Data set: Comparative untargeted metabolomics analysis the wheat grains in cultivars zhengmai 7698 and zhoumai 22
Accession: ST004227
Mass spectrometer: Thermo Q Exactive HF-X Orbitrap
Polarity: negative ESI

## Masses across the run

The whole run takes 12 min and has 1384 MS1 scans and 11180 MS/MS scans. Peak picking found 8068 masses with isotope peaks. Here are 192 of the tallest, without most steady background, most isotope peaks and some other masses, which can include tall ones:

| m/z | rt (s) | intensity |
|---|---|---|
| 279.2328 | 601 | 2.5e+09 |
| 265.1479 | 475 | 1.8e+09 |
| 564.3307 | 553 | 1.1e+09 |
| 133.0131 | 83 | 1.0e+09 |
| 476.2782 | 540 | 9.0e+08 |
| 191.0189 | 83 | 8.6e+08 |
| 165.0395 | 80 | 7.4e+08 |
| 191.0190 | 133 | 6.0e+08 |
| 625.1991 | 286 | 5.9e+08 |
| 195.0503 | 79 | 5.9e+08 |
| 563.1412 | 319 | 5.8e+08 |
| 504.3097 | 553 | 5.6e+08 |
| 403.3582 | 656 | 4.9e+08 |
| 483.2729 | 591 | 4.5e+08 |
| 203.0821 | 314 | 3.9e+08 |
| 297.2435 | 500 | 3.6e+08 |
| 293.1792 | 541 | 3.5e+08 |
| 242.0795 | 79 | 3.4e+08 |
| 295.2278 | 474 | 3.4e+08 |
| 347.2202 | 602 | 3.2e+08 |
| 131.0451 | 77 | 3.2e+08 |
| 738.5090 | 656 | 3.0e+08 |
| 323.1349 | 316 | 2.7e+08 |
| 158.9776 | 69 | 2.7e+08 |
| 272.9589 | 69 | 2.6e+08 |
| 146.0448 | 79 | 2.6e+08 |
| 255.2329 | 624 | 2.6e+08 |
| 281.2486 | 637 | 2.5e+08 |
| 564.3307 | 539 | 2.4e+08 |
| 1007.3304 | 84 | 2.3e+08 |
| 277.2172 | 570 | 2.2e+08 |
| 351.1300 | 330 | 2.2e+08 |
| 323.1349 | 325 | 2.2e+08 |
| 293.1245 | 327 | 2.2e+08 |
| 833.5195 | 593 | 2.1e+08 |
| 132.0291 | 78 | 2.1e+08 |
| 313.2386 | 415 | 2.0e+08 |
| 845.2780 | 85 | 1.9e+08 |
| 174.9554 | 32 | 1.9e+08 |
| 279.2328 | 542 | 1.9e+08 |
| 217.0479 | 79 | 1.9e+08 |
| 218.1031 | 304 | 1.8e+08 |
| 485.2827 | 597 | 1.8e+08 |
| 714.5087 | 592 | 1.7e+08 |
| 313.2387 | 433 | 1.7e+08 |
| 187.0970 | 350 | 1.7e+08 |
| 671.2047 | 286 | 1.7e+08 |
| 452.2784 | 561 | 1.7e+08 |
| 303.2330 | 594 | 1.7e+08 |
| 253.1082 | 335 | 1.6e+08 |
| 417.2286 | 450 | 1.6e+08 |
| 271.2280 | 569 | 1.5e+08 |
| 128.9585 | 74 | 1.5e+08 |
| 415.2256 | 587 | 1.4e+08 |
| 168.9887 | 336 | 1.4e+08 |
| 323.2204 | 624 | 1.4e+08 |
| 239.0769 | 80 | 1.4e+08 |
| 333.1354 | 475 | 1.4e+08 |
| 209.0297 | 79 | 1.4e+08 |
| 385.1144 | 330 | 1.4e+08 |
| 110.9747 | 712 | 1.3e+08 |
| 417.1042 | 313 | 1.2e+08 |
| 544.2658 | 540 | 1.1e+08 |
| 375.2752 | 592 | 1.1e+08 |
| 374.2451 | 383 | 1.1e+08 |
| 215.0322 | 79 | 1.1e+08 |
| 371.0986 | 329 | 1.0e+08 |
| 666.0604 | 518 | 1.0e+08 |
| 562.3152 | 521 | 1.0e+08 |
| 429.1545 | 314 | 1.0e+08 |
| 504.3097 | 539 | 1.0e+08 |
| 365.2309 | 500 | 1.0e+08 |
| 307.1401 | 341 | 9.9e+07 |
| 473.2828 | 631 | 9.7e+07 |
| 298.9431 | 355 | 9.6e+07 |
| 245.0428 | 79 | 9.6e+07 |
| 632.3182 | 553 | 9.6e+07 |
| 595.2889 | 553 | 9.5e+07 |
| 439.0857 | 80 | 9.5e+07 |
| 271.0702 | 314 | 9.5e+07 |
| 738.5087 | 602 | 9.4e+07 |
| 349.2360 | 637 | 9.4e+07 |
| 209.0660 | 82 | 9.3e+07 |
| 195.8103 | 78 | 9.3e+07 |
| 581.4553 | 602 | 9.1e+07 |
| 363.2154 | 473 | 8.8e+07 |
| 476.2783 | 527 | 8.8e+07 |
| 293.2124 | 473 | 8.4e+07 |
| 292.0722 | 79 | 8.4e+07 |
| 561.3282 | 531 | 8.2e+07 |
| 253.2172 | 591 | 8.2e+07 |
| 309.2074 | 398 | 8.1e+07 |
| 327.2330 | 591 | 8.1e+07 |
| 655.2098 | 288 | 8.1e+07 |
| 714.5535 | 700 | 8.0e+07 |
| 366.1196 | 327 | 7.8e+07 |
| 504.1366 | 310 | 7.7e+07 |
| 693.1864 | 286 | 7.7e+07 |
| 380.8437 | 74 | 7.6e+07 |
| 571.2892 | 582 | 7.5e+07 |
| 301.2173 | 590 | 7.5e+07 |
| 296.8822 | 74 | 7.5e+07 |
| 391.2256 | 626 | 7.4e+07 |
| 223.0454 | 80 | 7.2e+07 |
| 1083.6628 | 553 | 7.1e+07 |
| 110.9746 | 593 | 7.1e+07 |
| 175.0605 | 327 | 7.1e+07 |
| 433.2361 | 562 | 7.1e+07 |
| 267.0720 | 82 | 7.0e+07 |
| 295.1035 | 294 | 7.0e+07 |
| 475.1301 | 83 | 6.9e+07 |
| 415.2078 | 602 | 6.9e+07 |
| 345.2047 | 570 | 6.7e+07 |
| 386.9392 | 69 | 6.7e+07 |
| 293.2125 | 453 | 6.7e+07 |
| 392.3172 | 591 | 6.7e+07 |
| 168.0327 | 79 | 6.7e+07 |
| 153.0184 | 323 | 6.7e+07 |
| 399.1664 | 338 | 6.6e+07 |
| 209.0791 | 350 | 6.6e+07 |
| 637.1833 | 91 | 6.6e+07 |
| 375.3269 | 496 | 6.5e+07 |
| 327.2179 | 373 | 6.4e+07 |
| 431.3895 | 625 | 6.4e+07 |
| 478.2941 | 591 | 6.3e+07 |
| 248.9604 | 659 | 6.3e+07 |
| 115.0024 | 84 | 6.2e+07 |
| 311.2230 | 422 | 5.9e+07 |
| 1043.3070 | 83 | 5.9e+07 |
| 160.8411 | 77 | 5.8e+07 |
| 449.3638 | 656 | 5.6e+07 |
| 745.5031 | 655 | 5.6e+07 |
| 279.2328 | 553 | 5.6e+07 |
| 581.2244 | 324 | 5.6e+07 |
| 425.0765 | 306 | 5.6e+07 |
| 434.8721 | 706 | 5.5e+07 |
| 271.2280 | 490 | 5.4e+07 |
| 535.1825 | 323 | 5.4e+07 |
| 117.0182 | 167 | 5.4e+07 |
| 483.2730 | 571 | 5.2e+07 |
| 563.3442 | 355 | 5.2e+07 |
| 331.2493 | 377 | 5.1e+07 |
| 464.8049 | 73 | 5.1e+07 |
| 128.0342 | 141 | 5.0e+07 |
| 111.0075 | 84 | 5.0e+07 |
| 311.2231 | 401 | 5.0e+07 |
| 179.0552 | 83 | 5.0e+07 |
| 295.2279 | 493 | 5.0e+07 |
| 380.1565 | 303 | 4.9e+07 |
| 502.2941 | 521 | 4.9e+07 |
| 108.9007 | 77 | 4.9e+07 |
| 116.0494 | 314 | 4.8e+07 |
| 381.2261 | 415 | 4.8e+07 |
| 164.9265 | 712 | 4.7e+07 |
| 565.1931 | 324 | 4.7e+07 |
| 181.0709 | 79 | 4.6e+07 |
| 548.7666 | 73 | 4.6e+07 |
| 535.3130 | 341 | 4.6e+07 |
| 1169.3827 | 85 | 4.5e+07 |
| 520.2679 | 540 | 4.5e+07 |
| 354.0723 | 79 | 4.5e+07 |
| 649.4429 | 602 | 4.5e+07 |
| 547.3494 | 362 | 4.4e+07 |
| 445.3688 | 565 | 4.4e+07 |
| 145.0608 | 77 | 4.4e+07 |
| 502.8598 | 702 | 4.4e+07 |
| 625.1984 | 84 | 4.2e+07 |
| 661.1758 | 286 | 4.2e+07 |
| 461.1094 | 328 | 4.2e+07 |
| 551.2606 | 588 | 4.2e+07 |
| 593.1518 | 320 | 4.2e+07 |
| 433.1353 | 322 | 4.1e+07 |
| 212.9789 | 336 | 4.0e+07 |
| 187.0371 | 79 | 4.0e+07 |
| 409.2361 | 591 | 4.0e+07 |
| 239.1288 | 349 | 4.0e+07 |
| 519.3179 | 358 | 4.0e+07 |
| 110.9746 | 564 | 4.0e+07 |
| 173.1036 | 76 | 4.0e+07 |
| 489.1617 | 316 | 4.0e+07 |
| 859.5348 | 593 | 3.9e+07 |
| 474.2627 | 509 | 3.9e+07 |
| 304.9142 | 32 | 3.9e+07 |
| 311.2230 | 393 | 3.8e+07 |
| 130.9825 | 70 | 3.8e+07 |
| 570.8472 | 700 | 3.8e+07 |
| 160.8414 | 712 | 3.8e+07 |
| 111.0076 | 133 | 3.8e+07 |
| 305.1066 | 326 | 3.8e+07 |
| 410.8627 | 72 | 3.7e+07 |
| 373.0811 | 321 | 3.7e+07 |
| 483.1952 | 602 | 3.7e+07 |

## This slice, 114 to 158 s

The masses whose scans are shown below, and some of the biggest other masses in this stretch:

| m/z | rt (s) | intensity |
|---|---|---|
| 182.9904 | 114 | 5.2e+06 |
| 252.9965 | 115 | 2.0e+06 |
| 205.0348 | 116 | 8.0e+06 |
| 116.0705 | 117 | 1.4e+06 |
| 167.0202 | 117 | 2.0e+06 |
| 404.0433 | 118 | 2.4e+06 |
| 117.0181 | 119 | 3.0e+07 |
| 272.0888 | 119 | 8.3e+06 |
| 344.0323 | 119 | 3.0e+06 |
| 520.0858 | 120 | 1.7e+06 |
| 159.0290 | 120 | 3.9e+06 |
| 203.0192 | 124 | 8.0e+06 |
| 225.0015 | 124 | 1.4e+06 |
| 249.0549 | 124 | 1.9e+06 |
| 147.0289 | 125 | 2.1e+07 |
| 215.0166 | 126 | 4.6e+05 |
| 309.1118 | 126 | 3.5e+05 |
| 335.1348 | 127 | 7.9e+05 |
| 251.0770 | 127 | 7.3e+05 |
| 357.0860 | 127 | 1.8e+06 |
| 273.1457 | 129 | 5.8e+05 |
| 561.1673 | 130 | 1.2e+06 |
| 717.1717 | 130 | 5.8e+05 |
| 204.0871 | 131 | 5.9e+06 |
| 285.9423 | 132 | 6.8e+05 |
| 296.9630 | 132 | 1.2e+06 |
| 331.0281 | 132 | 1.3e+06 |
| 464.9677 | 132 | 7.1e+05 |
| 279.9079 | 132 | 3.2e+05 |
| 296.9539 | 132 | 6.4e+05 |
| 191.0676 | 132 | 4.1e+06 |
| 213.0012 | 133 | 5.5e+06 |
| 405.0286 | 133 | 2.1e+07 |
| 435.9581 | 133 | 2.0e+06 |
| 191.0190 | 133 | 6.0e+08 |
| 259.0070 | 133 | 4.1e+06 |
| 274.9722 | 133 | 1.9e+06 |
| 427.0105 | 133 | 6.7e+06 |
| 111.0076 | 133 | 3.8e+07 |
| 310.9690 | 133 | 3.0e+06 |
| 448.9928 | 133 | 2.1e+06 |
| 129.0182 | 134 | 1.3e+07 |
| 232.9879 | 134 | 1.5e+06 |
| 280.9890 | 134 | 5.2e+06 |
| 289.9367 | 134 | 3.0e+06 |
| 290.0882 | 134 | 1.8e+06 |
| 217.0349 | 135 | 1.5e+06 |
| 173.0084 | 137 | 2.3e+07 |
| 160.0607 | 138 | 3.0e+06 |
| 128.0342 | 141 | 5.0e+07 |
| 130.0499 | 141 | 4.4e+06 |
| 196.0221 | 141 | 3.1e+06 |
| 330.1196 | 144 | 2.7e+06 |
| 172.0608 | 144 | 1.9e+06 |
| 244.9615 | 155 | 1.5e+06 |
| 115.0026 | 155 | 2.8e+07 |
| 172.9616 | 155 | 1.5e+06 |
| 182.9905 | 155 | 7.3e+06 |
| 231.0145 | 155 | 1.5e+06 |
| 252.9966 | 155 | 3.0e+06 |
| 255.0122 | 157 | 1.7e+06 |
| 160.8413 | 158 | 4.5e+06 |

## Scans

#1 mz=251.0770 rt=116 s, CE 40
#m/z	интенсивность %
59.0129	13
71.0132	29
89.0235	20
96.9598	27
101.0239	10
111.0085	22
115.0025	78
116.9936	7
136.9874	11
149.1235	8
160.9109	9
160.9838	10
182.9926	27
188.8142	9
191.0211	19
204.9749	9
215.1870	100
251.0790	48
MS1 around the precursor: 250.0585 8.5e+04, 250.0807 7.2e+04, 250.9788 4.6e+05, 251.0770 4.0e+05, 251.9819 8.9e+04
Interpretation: Best ion formula, uncertain: C9H15O8-. This scan alone may not settle the call. The spectrum may be mixed.

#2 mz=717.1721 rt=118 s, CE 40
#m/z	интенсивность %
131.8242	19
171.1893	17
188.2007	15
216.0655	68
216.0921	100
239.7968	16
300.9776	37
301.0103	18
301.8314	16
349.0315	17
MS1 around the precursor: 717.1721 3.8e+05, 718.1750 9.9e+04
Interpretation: Best ion formula, uncertain: C24H36F3O21-. Another ion of the same compound would help confirm this. (p = 0.75).
Assigned peaks:
216.0921 = C17H12-•
349.0315 = C17H8F3O5-

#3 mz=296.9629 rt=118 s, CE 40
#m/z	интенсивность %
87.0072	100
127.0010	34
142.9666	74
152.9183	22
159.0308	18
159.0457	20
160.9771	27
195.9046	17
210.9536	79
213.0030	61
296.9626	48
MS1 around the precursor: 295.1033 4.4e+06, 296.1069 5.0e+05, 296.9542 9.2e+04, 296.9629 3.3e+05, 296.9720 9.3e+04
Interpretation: Likely inorganic or metal-containing ion. (p = 0.80) The spectrum may be mixed.

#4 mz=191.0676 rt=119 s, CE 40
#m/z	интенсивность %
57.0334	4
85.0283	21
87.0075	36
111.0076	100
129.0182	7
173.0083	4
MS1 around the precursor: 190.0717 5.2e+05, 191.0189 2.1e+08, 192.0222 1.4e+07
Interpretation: Best ion formula, uncertain: C6H11N2O5-. (p = 0.80) The spectrum may be mixed.
Assigned peaks:
57.0334 = C3H5O-
85.0283 = C4H5O2-
87.0075 = C3H3O3-
111.0076 = C5H3O3-
129.0182 = C5H5O4- loss of CH6N2O

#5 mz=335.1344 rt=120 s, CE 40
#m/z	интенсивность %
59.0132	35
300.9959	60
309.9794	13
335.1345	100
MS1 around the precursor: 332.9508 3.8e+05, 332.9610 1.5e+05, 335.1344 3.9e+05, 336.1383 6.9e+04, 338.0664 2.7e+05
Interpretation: Best ion formula, uncertain: C14H23O9-. This scan alone may not settle the call.

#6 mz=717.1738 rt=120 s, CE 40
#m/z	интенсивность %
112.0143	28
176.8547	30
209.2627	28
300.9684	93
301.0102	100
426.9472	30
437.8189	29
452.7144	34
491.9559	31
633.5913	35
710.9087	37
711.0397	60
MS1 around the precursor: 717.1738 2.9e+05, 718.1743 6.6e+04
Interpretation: Best ion formula, uncertain: C24H36F3O21-. Another ion of the same compound would help confirm this. Much of the strong signal is not assigned to this ion.

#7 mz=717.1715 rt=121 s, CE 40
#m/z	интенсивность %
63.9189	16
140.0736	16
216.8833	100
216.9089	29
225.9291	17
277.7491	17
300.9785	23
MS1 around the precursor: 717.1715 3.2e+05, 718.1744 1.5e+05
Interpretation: Best ion formula, uncertain: C24H36F3O21-. Another ion of the same compound would help confirm this. Much of the strong signal is not assigned to this ion.

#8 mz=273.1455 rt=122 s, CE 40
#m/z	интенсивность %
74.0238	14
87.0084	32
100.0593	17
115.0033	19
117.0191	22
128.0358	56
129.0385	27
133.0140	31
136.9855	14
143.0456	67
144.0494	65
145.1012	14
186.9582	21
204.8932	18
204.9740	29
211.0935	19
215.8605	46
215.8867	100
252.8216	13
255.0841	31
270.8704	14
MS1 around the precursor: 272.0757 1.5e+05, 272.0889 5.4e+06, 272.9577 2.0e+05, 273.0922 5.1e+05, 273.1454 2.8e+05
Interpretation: Formula: undetermined. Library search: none. The spectrum may be mixed.

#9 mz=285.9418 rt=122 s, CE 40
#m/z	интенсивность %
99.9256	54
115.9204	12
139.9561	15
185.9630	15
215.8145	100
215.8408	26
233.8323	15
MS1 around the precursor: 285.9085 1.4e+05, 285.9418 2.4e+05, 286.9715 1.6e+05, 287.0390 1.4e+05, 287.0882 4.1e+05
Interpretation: Likely inorganic or metal-containing ion. (p = 0.65)

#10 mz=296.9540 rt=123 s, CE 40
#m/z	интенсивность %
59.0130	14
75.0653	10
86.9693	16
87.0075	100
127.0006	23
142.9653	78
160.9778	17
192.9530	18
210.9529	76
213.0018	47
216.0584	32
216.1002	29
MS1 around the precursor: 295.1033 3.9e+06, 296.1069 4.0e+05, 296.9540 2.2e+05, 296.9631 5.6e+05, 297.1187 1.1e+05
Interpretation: Likely inorganic or metal-containing ion. (p = 0.80) The spectrum may be mixed.

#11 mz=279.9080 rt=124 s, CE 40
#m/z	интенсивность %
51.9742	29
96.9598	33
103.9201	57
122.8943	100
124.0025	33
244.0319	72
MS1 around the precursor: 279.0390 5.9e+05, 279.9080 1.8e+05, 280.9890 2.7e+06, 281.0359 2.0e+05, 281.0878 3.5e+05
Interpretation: Likely inorganic or metal-containing ion. (p = 0.65) The spectrum may be mixed.

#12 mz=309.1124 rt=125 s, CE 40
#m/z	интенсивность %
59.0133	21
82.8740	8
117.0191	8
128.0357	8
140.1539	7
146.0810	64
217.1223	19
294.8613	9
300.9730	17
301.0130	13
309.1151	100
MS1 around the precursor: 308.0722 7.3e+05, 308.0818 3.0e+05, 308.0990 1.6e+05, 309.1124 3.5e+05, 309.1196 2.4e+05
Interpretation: Formula: undetermined. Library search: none. The spectrum may be mixed.

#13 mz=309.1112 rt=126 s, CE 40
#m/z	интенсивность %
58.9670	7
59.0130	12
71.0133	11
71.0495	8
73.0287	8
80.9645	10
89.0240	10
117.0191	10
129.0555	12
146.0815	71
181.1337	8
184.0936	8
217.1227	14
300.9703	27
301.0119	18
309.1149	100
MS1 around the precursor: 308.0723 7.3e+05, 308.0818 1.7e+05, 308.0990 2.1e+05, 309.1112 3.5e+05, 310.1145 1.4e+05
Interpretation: Formula: undetermined. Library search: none.

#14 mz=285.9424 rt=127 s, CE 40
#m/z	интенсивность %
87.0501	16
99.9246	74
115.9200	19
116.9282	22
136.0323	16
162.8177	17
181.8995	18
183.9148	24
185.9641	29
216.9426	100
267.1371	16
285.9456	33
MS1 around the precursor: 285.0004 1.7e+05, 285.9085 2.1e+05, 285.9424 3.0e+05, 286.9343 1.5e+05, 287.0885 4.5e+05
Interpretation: Likely inorganic or metal-containing ion. (p = 0.65)

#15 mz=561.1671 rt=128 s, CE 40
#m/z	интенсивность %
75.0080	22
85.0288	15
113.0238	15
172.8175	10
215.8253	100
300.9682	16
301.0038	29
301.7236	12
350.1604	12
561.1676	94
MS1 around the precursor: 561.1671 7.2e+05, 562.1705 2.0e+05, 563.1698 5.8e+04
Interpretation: Formula: undetermined. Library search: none.

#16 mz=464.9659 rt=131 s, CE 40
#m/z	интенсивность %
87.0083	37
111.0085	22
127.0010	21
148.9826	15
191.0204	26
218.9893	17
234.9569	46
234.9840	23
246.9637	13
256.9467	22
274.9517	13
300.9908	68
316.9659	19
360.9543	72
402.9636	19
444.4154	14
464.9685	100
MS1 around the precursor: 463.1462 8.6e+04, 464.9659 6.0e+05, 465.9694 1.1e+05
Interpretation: Formula: undetermined. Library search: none.

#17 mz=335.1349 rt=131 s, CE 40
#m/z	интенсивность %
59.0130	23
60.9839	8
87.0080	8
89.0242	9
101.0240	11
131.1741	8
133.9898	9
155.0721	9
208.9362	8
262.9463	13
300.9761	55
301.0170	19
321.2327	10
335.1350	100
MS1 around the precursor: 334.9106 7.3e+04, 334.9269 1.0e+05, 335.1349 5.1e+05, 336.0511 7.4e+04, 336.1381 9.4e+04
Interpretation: Formula: undetermined. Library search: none.

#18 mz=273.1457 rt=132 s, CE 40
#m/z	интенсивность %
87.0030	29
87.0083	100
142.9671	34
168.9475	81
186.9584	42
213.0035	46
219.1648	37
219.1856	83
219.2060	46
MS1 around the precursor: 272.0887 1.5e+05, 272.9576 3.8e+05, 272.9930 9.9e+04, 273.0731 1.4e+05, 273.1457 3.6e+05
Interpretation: Best ion formula, uncertain: C12H21N2O5-. Much of the strong signal is not assigned to this ion. The spectrum may be mixed.

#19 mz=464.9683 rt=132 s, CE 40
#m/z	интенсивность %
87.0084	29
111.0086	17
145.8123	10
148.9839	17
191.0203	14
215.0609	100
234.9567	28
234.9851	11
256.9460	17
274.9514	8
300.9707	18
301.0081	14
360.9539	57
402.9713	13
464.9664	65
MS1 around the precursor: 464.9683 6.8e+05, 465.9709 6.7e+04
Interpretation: Formula: undetermined. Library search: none.

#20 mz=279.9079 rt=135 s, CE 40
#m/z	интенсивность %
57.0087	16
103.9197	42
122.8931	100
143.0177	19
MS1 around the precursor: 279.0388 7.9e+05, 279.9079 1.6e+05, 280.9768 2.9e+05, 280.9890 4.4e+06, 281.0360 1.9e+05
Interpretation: Likely inorganic or metal-containing ion. (p = 0.65)

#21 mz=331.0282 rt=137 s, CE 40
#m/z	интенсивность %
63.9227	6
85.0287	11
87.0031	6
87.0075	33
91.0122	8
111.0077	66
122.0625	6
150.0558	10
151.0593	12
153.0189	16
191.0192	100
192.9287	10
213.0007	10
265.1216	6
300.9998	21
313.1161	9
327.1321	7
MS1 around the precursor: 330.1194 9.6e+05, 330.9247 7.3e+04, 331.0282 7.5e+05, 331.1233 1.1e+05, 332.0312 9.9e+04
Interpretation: Formula: undetermined. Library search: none.

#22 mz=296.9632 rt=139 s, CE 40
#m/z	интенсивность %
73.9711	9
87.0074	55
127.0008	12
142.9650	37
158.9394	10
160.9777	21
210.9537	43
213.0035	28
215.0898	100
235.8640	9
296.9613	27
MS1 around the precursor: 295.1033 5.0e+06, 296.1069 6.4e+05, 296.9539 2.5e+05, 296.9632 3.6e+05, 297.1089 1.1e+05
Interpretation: Likely inorganic or metal-containing ion. (p = 0.80) The spectrum may be mixed.

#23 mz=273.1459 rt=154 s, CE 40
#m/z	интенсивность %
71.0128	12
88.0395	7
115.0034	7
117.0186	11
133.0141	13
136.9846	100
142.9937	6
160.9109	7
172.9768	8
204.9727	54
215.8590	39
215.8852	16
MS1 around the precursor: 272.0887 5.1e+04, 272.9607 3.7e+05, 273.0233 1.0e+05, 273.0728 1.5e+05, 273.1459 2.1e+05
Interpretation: Formula: undetermined. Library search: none. The spectrum may be mixed.

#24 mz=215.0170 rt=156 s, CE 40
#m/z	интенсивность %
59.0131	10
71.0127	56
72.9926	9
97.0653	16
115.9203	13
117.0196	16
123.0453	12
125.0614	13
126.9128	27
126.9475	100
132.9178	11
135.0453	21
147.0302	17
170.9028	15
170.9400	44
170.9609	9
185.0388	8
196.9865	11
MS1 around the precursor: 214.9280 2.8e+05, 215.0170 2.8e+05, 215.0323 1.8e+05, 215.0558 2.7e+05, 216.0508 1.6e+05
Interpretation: Formula: undetermined. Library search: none. The spectrum may be mixed.

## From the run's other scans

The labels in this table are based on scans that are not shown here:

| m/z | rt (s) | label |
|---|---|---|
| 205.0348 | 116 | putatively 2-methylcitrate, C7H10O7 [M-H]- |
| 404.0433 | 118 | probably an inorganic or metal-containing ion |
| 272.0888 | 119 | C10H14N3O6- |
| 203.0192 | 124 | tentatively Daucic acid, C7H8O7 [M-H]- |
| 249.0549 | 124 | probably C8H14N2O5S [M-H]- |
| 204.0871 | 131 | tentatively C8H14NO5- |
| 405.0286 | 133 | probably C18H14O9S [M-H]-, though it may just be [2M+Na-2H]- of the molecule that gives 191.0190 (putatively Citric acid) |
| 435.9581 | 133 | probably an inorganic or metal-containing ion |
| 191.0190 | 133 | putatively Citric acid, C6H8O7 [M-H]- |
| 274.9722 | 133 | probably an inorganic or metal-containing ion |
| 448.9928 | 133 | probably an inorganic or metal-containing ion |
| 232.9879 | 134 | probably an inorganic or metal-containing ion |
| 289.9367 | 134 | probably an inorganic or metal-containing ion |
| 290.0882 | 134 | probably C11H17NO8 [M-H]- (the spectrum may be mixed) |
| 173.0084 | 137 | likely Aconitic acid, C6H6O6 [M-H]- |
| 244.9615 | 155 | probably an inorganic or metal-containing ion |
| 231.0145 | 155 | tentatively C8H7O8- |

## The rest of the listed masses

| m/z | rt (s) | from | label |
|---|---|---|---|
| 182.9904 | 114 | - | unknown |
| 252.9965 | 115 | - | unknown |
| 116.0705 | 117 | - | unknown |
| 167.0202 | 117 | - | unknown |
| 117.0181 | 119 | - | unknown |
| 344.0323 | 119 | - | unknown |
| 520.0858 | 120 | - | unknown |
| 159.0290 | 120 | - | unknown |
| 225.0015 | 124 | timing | probably [M+Na-2H]- of the molecule that gives 203.0192 (tentatively Daucic acid) |
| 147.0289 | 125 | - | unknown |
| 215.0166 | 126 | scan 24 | unknown |
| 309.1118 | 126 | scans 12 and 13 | unknown |
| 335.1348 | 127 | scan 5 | tentatively C14H23O9- |
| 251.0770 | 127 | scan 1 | tentatively C9H15O8- (the spectrum may be mixed) |
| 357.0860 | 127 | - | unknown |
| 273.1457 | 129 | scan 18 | tentatively C12H21N2O5- (the spectrum may be mixed) |
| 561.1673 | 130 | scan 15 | unknown |
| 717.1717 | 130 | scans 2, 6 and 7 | tentatively C24H36F3O21- |
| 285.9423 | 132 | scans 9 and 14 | probably an inorganic or metal-containing ion |
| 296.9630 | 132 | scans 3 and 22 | probably an inorganic or metal-containing ion |
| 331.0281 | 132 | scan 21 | unknown |
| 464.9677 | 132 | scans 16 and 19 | unknown |
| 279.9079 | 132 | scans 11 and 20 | probably an inorganic or metal-containing ion |
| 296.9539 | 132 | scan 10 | probably an inorganic or metal-containing ion |
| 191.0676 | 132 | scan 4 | tentatively C6H11N2O5- (the spectrum may be mixed) |
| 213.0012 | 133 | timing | probably [M+Na-2H]- of the molecule that gives 191.0190 (putatively Citric acid) |
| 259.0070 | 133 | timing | probably [M-H+HCOONa]- of the molecule that gives 191.0190 (putatively Citric acid) |
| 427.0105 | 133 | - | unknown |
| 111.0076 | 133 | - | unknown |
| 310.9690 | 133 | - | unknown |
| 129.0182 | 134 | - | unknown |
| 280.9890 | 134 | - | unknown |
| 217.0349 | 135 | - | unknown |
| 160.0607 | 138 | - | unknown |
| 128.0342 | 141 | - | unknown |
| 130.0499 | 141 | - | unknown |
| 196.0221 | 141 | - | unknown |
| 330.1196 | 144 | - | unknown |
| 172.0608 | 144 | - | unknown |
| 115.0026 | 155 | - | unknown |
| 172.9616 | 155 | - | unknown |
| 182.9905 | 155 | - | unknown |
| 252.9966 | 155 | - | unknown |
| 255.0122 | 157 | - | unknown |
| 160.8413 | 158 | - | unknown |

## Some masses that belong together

- At 124 s, 2 masses probably come from one molecule, tentatively Daucic acid (C7H8O7): 203.0192 [M-H]- and 225.0015 [M+Na-2H]-.
- At 133 s, 3 masses probably come from one molecule, putatively Citric acid (C6H8O7): 191.0190 [M-H]-, 213.0012 [M+Na-2H]- and 259.0070 [M-H+HCOONa]-.